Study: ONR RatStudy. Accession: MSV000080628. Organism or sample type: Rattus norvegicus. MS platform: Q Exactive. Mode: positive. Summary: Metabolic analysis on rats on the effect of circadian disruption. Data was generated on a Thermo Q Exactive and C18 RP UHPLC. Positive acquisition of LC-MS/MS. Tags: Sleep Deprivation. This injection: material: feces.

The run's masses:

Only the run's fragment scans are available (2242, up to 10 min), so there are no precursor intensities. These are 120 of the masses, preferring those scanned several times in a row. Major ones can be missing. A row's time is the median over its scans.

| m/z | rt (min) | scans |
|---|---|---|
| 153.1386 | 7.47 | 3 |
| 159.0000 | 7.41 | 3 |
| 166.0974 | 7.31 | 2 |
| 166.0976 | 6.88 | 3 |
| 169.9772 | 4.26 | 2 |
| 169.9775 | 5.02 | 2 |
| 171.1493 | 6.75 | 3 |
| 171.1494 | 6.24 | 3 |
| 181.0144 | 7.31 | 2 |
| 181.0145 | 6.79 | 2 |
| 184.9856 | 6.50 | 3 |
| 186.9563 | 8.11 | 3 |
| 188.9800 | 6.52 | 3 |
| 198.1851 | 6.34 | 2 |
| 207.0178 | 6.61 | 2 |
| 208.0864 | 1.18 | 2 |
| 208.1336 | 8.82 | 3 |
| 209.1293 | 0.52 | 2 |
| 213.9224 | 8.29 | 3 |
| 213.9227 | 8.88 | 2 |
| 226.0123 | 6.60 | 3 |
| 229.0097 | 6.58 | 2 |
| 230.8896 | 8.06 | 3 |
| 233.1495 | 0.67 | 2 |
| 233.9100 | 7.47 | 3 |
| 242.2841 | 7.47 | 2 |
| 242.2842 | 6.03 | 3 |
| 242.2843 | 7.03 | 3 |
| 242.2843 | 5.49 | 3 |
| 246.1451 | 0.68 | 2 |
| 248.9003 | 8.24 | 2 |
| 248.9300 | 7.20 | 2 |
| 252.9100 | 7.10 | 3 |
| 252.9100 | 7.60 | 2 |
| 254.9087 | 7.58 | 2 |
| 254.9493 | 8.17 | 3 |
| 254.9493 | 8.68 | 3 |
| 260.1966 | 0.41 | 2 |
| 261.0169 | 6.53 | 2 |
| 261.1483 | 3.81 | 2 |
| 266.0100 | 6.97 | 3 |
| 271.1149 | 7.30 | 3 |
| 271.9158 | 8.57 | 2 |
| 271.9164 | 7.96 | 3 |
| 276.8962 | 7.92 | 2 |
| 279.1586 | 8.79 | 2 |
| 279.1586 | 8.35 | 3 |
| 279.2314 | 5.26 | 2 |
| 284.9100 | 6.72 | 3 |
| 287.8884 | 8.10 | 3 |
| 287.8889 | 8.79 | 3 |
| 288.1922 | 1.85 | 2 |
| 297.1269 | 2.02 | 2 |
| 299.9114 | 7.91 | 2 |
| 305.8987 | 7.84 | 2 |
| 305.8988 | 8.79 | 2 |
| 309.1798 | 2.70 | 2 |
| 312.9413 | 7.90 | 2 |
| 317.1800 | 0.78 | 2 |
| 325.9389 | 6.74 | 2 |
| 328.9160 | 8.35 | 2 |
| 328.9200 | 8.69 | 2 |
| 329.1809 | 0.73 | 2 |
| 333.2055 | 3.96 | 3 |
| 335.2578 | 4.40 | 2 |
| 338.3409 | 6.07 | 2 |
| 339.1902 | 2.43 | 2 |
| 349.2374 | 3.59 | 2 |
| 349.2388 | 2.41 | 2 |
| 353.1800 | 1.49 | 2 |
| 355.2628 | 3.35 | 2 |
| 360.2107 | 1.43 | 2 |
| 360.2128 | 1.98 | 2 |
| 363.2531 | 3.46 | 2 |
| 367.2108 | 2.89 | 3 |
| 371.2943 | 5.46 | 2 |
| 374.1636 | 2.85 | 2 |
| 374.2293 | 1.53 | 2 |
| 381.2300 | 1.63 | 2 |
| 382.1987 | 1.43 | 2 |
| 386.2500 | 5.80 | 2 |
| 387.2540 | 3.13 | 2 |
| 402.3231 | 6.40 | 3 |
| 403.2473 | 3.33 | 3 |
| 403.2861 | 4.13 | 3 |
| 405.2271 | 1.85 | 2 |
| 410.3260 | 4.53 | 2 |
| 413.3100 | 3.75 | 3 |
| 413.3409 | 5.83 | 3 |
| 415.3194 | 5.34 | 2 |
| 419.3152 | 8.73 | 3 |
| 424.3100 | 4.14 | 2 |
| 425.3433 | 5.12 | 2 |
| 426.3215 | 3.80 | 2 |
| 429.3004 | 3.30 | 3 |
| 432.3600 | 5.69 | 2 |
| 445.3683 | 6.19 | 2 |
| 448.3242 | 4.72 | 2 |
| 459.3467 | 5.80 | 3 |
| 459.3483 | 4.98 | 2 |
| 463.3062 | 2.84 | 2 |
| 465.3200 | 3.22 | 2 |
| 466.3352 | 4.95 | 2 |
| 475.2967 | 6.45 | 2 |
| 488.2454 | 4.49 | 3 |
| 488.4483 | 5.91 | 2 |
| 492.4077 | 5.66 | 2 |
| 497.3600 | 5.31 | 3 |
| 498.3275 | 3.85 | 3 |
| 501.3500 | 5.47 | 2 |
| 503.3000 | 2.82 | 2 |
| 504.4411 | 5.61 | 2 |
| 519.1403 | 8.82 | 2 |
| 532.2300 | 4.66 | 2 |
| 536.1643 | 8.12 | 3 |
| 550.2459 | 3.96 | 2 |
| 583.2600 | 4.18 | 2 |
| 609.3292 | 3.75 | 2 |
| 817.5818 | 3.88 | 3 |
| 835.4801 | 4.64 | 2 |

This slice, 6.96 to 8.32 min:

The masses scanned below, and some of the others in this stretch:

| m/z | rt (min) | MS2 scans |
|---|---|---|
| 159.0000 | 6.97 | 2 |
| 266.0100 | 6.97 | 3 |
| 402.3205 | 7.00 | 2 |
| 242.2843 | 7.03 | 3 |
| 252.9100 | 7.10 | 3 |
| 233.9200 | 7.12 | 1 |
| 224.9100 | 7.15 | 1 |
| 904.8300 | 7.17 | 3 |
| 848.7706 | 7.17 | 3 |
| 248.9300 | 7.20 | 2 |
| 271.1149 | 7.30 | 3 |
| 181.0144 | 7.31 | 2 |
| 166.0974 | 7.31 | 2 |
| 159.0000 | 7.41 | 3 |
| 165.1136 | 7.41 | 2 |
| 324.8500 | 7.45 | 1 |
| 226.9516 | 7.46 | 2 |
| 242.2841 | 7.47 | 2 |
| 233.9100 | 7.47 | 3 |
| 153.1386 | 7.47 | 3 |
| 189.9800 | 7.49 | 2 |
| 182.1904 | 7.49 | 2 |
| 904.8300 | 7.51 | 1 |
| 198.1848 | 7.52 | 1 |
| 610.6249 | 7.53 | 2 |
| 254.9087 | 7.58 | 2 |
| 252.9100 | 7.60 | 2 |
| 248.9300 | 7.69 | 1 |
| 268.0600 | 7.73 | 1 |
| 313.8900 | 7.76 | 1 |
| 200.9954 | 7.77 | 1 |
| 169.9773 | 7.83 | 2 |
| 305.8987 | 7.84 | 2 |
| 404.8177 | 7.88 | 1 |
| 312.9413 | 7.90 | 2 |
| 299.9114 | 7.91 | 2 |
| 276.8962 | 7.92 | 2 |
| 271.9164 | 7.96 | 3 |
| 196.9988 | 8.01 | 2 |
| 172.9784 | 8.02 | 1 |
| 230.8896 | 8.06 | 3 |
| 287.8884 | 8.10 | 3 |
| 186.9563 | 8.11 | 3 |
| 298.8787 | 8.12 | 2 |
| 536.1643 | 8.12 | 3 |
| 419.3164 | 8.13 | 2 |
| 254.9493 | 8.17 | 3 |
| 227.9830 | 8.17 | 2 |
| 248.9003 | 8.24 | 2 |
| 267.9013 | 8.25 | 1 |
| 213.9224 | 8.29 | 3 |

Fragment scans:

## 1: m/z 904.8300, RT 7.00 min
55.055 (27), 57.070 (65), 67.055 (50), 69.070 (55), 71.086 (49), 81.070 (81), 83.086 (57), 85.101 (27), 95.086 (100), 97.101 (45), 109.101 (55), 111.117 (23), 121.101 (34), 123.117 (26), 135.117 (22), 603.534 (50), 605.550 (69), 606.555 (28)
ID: [M+NH4]+ of TG 54:2, C57H106O6 (rule-based lipid annotation). Sum composition; the individual chains are not resolved.

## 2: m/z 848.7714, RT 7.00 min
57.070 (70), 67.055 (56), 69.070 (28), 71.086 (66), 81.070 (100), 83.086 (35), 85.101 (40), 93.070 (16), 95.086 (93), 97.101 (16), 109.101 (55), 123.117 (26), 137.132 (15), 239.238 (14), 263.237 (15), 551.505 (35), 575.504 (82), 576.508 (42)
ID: triacylglycerol; TG 50:2; C53H98O6; [M+NH4]+.

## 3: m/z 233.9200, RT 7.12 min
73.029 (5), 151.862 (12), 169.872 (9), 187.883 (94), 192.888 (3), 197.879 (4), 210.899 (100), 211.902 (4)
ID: Likely inorganic or metal-containing ion.

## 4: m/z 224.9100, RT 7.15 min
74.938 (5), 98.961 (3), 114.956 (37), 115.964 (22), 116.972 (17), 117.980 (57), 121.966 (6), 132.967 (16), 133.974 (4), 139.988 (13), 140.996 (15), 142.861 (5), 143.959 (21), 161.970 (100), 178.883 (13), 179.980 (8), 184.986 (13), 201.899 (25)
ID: Likely inorganic or metal-containing ion.

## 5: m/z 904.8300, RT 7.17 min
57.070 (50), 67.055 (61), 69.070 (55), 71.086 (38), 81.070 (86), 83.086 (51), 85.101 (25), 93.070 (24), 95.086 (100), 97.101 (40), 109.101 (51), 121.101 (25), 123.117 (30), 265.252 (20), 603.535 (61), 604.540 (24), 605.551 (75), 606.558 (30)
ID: triacylglycerol; TG 54:2; C57H106O6; [M+NH4]+. Only the total of carbons and double bonds is known.

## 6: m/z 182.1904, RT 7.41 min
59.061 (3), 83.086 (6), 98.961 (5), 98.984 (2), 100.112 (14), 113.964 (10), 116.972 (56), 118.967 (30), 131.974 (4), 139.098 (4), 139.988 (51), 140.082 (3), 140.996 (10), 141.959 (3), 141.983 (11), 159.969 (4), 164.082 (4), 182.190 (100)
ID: Ion formula C12H24N+; adduct and structure open. Some main peaks are unassigned, so the spectrum may be mixed.

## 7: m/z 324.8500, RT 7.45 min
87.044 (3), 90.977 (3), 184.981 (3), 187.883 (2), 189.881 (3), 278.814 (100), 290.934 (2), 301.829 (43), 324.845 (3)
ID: Likely inorganic or metal-containing ion.

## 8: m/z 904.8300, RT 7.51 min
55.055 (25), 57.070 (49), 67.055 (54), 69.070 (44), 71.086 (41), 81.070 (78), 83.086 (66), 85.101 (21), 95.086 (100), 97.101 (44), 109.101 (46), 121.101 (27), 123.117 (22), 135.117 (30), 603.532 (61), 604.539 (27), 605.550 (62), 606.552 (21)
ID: Fragments: 95.086 C7H11+, 81.070 C6H9+. Lipid: TG 54:2 (C57H106O6, [M+NH4]+). Only the total of carbons and double bonds is known.

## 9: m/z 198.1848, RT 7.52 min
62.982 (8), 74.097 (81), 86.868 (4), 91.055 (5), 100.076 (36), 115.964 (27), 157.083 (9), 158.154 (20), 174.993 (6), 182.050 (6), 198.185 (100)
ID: Ion C12H24NO+, likely [M+H]+ of C12H23NO; structure open.

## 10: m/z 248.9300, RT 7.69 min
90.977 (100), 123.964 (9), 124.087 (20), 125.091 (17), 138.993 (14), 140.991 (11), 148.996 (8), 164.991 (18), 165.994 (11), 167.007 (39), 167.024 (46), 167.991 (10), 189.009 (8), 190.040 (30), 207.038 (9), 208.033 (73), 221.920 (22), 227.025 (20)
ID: Likely inorganic or metal-containing ion. A better scan would help confirm this.

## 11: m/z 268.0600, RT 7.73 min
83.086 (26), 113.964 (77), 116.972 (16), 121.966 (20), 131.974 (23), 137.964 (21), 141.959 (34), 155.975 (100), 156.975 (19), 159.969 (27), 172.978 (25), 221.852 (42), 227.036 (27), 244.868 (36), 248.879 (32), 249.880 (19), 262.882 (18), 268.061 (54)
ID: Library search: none. No confident formula. By mass alone: 83.086 C6H11+.

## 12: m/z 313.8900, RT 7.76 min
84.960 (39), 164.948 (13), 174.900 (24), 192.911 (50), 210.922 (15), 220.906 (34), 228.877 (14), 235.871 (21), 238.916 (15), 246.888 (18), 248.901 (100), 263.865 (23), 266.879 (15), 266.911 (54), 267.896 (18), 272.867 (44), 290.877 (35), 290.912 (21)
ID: Likely inorganic or metal-containing ion.

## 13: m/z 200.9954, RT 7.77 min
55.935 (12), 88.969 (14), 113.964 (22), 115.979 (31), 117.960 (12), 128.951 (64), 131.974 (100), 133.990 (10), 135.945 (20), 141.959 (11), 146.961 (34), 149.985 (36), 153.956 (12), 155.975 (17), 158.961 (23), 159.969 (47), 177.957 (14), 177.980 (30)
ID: Likely inorganic or metal-containing ion.

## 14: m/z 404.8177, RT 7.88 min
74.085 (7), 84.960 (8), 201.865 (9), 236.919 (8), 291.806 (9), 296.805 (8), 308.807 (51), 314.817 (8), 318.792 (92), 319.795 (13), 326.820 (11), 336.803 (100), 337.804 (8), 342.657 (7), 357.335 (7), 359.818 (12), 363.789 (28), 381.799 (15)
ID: Likely inorganic or metal-containing ion.

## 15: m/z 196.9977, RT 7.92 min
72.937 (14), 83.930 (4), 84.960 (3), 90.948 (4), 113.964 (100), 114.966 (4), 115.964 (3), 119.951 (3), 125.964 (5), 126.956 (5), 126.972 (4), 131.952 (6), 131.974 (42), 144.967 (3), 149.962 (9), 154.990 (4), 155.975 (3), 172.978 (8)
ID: Likely inorganic or metal-containing ion.

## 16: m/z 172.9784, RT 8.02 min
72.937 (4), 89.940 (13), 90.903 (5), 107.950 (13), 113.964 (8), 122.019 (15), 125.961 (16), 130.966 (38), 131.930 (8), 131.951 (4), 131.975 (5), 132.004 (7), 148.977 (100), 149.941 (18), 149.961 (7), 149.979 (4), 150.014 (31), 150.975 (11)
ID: Likely inorganic or metal-containing ion.

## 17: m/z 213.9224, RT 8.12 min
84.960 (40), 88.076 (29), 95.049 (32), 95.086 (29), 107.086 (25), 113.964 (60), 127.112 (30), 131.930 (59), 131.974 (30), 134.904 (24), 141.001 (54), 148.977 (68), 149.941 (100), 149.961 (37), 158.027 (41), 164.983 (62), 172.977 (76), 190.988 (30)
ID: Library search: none. No confident formula.

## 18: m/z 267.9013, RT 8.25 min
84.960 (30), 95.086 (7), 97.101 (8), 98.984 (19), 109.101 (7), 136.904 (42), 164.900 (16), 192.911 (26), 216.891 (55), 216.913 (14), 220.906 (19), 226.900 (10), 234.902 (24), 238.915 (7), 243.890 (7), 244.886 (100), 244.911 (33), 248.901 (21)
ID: Likely inorganic or metal-containing ion.

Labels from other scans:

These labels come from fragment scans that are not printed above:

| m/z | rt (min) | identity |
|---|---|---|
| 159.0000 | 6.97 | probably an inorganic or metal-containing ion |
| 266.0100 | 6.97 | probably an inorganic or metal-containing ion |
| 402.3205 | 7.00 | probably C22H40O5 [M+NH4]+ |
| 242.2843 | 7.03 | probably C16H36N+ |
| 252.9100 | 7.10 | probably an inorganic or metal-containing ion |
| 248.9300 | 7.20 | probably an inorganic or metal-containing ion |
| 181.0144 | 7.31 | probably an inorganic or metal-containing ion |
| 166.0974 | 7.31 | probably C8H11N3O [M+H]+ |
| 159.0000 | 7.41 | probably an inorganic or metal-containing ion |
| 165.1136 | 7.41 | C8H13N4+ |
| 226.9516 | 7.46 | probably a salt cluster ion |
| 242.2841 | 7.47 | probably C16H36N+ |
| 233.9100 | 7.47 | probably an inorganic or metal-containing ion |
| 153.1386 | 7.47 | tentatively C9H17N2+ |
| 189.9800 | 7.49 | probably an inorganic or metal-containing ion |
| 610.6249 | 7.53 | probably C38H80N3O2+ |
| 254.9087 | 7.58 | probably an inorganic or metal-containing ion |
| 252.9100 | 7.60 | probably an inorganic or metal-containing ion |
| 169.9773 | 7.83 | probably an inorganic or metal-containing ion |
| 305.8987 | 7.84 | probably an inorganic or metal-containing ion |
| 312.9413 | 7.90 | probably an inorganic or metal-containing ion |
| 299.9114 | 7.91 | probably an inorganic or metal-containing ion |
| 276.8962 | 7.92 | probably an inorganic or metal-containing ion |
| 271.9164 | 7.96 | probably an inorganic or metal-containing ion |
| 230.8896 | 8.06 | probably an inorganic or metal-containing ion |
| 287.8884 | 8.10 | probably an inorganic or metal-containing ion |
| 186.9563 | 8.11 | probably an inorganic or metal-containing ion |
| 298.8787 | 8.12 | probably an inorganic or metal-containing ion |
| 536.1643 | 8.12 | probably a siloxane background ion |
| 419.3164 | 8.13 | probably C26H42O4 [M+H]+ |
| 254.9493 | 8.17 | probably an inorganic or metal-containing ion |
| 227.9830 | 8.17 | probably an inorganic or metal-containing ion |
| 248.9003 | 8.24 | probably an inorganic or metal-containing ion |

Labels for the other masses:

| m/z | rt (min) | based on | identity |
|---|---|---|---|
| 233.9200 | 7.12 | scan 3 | probably an inorganic or metal-containing ion |
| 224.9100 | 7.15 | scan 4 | probably an inorganic or metal-containing ion |
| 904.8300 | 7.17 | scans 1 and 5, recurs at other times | TG 54:2, C57H106O6 [M+NH4]+ (perhaps background, or a peak's tail) |
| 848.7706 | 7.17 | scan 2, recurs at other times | TG 50:2, C53H98O6 [M+NH4]+ (perhaps background, or a peak's tail) |
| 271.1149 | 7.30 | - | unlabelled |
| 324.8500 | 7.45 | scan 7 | probably an inorganic or metal-containing ion |
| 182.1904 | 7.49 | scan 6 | probably C12H24N+ (the spectrum may be mixed) |
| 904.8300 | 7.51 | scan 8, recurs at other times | TG 54:2, C57H106O6 [M+NH4]+ (perhaps background, or a peak's tail) |
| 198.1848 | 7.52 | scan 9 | probably C12H23NO [M+H]+ |
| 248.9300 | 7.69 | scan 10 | probably an inorganic or metal-containing ion |
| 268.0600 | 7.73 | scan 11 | unlabelled |
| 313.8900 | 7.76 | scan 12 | probably an inorganic or metal-containing ion |
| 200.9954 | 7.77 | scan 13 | probably an inorganic or metal-containing ion |
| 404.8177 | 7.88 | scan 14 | probably an inorganic or metal-containing ion |
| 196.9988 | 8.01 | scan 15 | probably an inorganic or metal-containing ion |
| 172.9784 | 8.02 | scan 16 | probably an inorganic or metal-containing ion |
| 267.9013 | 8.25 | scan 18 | probably an inorganic or metal-containing ion |
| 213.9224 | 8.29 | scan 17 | unlabelled |